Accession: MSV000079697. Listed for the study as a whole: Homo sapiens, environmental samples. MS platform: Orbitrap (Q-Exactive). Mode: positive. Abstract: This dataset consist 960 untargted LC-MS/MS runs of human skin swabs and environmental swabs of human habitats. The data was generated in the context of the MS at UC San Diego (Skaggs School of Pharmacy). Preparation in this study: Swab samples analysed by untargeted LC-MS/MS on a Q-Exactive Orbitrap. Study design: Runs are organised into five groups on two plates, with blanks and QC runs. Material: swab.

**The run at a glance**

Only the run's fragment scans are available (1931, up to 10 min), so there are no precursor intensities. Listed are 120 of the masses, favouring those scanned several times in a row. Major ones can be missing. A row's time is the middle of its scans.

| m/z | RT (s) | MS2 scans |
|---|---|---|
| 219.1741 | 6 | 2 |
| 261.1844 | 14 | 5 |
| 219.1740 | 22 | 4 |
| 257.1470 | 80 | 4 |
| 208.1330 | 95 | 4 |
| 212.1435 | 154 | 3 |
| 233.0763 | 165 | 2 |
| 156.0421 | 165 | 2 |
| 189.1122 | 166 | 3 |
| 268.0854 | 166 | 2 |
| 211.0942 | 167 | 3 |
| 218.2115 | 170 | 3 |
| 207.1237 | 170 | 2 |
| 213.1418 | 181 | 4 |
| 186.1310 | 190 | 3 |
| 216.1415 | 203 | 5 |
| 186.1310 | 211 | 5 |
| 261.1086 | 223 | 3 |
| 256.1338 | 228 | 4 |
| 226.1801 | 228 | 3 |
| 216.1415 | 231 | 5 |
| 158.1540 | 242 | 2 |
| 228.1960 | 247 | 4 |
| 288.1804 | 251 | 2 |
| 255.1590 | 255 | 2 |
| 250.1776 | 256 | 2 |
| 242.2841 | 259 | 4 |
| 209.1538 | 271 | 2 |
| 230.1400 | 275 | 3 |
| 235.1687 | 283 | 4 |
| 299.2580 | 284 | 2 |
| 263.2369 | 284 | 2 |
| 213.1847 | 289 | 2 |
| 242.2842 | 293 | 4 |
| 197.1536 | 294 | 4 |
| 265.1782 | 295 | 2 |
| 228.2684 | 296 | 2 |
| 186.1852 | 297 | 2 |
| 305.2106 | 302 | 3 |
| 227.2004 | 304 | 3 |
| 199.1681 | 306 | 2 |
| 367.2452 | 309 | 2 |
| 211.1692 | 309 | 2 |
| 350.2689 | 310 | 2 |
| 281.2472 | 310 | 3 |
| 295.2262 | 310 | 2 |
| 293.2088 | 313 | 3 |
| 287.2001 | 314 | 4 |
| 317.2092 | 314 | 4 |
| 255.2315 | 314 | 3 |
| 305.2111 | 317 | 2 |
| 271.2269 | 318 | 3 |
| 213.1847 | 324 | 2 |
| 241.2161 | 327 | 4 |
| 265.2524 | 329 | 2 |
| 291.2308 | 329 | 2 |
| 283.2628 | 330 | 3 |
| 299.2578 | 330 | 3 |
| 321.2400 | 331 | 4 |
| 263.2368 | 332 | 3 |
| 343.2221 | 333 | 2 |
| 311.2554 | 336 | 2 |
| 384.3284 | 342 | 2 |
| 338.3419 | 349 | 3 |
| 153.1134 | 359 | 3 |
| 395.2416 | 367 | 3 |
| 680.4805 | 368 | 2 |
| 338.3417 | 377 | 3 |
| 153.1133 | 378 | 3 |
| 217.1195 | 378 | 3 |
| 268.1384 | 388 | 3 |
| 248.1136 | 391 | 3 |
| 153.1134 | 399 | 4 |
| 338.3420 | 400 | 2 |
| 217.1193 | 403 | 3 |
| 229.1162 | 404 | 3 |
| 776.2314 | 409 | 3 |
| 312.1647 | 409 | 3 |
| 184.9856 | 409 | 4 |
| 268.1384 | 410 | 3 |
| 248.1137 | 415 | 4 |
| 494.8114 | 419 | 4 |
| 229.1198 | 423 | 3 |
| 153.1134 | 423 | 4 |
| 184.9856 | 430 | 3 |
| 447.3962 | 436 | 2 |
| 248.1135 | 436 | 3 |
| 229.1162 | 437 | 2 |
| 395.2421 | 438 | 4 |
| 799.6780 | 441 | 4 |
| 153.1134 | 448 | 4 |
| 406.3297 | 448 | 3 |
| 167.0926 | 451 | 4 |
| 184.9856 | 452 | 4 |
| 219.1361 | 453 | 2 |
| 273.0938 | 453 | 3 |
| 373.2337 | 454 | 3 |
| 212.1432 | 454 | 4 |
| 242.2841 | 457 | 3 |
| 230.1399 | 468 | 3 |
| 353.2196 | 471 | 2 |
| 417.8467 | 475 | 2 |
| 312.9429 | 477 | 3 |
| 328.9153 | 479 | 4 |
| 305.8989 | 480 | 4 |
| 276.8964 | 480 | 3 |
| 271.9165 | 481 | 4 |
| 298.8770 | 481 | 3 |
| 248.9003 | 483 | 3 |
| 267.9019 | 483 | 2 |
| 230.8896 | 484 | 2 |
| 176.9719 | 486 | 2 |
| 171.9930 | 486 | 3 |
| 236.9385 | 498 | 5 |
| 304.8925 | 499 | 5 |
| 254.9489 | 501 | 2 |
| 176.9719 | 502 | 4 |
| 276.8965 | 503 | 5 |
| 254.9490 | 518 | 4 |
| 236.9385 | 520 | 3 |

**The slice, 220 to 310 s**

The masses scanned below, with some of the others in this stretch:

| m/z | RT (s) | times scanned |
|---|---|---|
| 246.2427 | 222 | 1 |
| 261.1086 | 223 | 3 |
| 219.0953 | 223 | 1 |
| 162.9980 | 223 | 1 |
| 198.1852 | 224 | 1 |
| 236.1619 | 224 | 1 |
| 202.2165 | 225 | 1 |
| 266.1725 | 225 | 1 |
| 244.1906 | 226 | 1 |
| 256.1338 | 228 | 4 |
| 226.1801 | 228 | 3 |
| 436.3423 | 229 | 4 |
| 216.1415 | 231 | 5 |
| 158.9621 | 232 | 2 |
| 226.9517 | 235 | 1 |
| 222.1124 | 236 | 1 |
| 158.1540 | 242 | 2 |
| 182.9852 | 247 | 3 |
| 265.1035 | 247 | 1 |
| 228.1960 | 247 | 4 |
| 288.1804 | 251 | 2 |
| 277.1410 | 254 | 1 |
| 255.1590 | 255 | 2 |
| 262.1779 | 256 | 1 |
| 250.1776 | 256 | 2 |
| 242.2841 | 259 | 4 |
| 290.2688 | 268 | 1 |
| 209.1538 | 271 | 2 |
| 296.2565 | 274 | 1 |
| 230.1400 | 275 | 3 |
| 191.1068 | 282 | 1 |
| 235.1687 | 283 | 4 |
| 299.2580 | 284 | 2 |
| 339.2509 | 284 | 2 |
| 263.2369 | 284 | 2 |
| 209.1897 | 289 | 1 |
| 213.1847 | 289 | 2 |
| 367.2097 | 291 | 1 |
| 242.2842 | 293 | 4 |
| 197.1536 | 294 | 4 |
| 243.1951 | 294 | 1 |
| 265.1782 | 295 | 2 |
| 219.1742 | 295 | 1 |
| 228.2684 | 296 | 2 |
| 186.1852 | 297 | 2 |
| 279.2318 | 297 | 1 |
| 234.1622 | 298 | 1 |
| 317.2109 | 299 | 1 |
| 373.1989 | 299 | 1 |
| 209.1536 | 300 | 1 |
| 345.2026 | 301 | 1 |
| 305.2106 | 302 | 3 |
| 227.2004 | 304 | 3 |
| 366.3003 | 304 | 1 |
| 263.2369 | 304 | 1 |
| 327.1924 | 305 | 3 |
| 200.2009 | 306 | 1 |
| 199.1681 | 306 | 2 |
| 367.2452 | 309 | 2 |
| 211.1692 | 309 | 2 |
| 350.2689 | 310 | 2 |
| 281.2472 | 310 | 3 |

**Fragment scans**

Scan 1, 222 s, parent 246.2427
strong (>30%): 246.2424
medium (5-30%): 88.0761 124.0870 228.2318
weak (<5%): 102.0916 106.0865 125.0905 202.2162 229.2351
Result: Composition C14H32NO2+; not identified further.

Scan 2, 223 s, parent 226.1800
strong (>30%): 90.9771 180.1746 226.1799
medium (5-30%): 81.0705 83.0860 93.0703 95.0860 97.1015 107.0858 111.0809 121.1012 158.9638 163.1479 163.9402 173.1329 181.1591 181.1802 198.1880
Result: Ion formula probably C13H24NO2+. Confidence 0.88.
Peak assignments: 81.0705 C6H9+ | 83.0860 C6H11+ | 93.0703 C7H9+ | 95.0860 C7H11+ | 97.1015 C7H13+ | 107.0858 C8H11+ | 111.0809 C7H11O+ | 121.1012 C9H13+ | 163.1479 C12H19+ (loss of CH5NO2) | 173.1329 C13H17+ (loss of 2 H2O + NH3) | 180.1746 C12H22N+ (loss of CH2O2) | 181.1591 C12H21O+ (loss of CH3NO) | 226.1799 C13H24NO2+ (precursor)

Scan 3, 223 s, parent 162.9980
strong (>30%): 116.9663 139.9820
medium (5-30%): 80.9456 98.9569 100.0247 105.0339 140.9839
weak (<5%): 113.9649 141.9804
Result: Reads as inorganic or metal-containing ion. Confidence 0.80.

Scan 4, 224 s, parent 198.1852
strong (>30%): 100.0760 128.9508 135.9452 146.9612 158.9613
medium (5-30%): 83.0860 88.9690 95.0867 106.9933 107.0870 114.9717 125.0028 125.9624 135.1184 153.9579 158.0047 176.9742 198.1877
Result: Composition C12H24NO+; not identified further. A better scan would help confirm this. Some main peaks are unassigned, so the spectrum may be mixed.

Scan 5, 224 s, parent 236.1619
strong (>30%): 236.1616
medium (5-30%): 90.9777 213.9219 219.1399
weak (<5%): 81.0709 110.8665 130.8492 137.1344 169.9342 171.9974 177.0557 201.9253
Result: Reads as inorganic or metal-containing ion. A better scan would help confirm this. Confidence 0.78.

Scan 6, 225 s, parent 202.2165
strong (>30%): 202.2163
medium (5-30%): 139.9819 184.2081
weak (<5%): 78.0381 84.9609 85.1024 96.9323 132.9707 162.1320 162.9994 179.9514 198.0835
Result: Composition C12H28NO+; not identified further. A better scan would help confirm this.

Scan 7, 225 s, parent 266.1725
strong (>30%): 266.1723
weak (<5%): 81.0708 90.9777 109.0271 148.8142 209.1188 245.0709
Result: Composition C13H25NNaO3+; not identified further. Another ion of the same compound would help confirm this.

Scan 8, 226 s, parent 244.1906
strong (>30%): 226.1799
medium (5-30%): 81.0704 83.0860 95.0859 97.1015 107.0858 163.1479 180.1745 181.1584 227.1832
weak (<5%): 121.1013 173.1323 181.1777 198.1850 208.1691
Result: C13H26NO3+; most likely C13H25NO3 as [M+H]+. No structure assigned.

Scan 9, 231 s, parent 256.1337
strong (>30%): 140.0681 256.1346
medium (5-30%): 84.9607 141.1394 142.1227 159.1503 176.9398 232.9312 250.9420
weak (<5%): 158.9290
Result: Small ions: 159.1503 C8H19N2O+, 141.1394 C8H17N2+.

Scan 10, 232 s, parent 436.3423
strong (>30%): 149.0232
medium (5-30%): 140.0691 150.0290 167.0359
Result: Ion formula probably C26H46NO4+. A better scan would help confirm this. Confidence 0.79.
Peak assignments: 149.0232 C8H5O3+
Candidates for C26H42O4 [M+NH4]+, with the chance of each: Dinonyl phthalate, CCCCCCCCCOC(=O)c1ccccc1C(=O)OCCCCCCCCC, p=15% | 2-octadecoxycarbonylbenzoic acid, CCCCCCCCCCCCCCCCCCOC(=O)c1ccccc1C(=O)O, p=6% | Octyl decyl phthalate, CCCCCCCCCCOC(=O)c1ccccc1C(=O)OCCCCCCCC, p=4% | 2-(16-methylheptadecan-7-yloxycarbonyl)benzoic acid, CCCCCCC(CCCCCCCCC(C)C)OC(=O)c1ccccc1C(=O)O, p=3% | other, p=72%

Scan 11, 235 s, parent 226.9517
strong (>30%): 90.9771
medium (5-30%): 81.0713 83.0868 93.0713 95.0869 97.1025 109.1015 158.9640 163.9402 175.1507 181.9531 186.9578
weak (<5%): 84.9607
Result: Reads as salt cluster ion. A better scan would help confirm this. Confidence 0.93.

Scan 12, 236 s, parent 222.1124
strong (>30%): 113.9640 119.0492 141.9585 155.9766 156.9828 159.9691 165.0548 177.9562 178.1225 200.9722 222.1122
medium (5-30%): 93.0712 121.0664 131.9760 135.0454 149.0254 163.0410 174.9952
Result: Composition C12H16NO3+; not identified further. Some main peaks are unassigned, so the spectrum may be mixed.

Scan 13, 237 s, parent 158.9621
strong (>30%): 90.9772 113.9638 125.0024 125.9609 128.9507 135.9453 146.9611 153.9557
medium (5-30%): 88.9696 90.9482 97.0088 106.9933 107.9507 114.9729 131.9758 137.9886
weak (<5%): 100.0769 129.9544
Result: Reads as salt cluster ion. Confidence 0.80.

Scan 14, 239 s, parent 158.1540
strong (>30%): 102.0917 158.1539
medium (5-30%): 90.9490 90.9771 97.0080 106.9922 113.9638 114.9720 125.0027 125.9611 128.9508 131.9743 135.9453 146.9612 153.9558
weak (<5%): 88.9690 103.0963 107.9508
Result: Ion formula probably C9H20NO+.

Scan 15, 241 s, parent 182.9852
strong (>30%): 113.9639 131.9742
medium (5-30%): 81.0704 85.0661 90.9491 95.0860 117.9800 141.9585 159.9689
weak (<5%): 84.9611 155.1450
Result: Reads as inorganic or metal-containing ion. Confidence 0.80.

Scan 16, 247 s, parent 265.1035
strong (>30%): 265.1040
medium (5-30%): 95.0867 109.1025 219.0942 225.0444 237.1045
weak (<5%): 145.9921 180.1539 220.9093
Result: Ion formula probably C12H18NaO5+. A better scan would help confirm this.

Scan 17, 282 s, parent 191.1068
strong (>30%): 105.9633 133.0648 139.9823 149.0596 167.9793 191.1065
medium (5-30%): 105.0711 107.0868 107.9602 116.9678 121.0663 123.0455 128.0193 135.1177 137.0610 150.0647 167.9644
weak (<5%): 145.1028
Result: Composition C12H15O2+; not identified further. Some main peaks are unassigned, so the spectrum may be mixed.

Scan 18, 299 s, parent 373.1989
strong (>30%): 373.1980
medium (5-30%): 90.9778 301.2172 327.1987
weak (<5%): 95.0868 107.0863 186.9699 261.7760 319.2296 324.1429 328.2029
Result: Ion formula probably C20H30NaO5+.

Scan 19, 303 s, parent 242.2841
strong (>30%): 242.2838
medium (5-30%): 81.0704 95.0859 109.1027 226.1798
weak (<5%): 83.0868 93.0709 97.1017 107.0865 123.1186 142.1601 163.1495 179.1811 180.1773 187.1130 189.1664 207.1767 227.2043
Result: Ion formula probably C16H36N+.

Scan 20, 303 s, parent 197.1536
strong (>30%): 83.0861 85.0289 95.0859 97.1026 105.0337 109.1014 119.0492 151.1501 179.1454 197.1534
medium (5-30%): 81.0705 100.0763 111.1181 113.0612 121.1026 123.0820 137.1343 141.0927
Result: Composition C12H21O2+; not identified further.

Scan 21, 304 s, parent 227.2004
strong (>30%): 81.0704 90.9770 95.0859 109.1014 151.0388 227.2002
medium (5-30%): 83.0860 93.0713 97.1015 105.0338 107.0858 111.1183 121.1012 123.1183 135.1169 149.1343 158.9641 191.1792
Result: C14H27O2+; most likely C14H26O2 as [M+H]+. No structure assigned.

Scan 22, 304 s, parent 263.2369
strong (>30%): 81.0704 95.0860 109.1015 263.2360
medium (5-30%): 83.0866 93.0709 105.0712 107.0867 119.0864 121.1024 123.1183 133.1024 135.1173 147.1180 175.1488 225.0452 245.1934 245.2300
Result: Small ions: 147.1180 C11H15+, 135.1173 C10H15+, 119.0864 C9H11+, 109.1015 C8H13+, 95.0860 C7H11+, 81.0704 C6H9+.

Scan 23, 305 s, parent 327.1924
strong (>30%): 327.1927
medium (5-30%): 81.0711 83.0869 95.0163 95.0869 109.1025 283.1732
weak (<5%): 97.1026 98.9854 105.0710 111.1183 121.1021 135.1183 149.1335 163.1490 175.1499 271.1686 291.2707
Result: Composition C19H28NaO3+; not identified further. Another ion of the same compound would help confirm this.

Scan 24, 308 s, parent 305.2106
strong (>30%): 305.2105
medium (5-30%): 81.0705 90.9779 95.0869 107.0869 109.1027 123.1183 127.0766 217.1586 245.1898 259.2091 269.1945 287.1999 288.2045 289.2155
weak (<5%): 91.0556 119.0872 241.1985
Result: Composition C19H29O3+; not identified further.

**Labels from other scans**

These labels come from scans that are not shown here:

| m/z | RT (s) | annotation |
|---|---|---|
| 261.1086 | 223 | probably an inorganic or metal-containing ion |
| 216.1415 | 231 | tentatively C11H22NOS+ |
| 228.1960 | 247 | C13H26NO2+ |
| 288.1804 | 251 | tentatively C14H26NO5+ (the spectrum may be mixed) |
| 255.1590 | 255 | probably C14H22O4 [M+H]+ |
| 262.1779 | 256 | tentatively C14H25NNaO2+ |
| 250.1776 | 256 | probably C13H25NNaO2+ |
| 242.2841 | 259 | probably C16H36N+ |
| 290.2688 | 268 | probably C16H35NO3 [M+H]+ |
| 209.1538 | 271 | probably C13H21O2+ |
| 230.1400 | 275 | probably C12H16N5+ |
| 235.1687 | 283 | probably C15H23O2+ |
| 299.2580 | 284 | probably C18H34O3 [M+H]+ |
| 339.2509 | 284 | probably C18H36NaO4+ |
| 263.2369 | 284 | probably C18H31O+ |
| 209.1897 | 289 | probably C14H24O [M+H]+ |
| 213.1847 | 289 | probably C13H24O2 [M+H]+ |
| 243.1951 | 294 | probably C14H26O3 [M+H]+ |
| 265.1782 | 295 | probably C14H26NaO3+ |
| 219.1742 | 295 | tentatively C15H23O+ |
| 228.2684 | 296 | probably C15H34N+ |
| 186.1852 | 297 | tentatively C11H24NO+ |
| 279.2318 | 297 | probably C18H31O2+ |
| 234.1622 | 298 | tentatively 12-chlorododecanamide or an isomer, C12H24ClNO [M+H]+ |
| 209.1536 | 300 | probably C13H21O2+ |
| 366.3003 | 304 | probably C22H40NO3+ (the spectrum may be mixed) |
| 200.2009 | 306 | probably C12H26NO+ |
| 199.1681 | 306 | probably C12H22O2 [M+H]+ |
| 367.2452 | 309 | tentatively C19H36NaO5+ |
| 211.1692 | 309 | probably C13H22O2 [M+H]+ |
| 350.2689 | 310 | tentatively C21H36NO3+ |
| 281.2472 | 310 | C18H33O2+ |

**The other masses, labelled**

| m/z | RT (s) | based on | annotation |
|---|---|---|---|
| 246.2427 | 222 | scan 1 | probably C14H32NO2+ |
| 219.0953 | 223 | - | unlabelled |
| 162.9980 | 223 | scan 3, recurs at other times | probably an inorganic or metal-containing ion (perhaps background, or a peak's tail) |
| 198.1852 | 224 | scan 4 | probably C12H24NO+ (the spectrum may be mixed) |
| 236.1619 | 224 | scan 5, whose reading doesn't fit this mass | unlabelled |
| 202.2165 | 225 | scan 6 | probably C12H28NO+ |
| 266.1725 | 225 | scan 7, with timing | probably [M+Na]+ of the molecule that gives 244.1906 (C13H25NO3) |
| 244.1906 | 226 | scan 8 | probably C13H25NO3 [M+H]+ |
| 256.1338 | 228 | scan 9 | unlabelled |
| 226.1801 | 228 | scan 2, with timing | probably [M+H-H2O]+ of the molecule that gives 244.1906 (C13H25NO3) |
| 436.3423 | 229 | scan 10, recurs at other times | tentatively C26H46NO4+ (perhaps background, or a peak's tail) |
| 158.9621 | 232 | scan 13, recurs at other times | probably a salt cluster ion (perhaps background, or a peak's tail) |
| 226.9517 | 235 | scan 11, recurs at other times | probably a salt cluster ion (perhaps background, or a peak's tail) |
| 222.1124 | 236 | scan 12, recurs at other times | probably C12H16NO3+ (the spectrum may be mixed) (perhaps background, or a peak's tail) |
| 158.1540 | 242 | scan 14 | tentatively C9H20NO+ |
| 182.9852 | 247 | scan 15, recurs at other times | probably an inorganic or metal-containing ion (perhaps background, or a peak's tail) |
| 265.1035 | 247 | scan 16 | tentatively C12H18NaO5+ |
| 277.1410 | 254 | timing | probably [M+Na]+ of the molecule that gives 255.1590 (C14H22O4) |
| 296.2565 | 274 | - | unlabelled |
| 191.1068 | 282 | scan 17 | probably C12H15O2+ (the spectrum may be mixed) |
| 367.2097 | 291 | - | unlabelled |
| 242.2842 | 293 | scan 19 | tentatively C16H36N+ |
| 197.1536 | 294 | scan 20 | probably C12H21O2+ |
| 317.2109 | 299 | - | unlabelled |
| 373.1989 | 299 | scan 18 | tentatively C20H30NaO5+ |
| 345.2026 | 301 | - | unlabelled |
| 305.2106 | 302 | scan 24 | probably C19H29O3+ |
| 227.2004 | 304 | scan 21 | probably C14H26O2 [M+H]+ |
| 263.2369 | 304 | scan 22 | unlabelled |
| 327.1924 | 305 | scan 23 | probably C19H28NaO3+ |

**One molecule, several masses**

- At 226 s, 3 masses probably come from one molecule, C13H25NO3: 244.1906 [M+H]+, 266.1725 [M+Na]+ and 226.1801 [M+H-H2O]+.
- At 255 s, 2 masses probably come from one molecule, C14H22O4: 255.1590 [M+H]+ and 277.1410 [M+Na]+.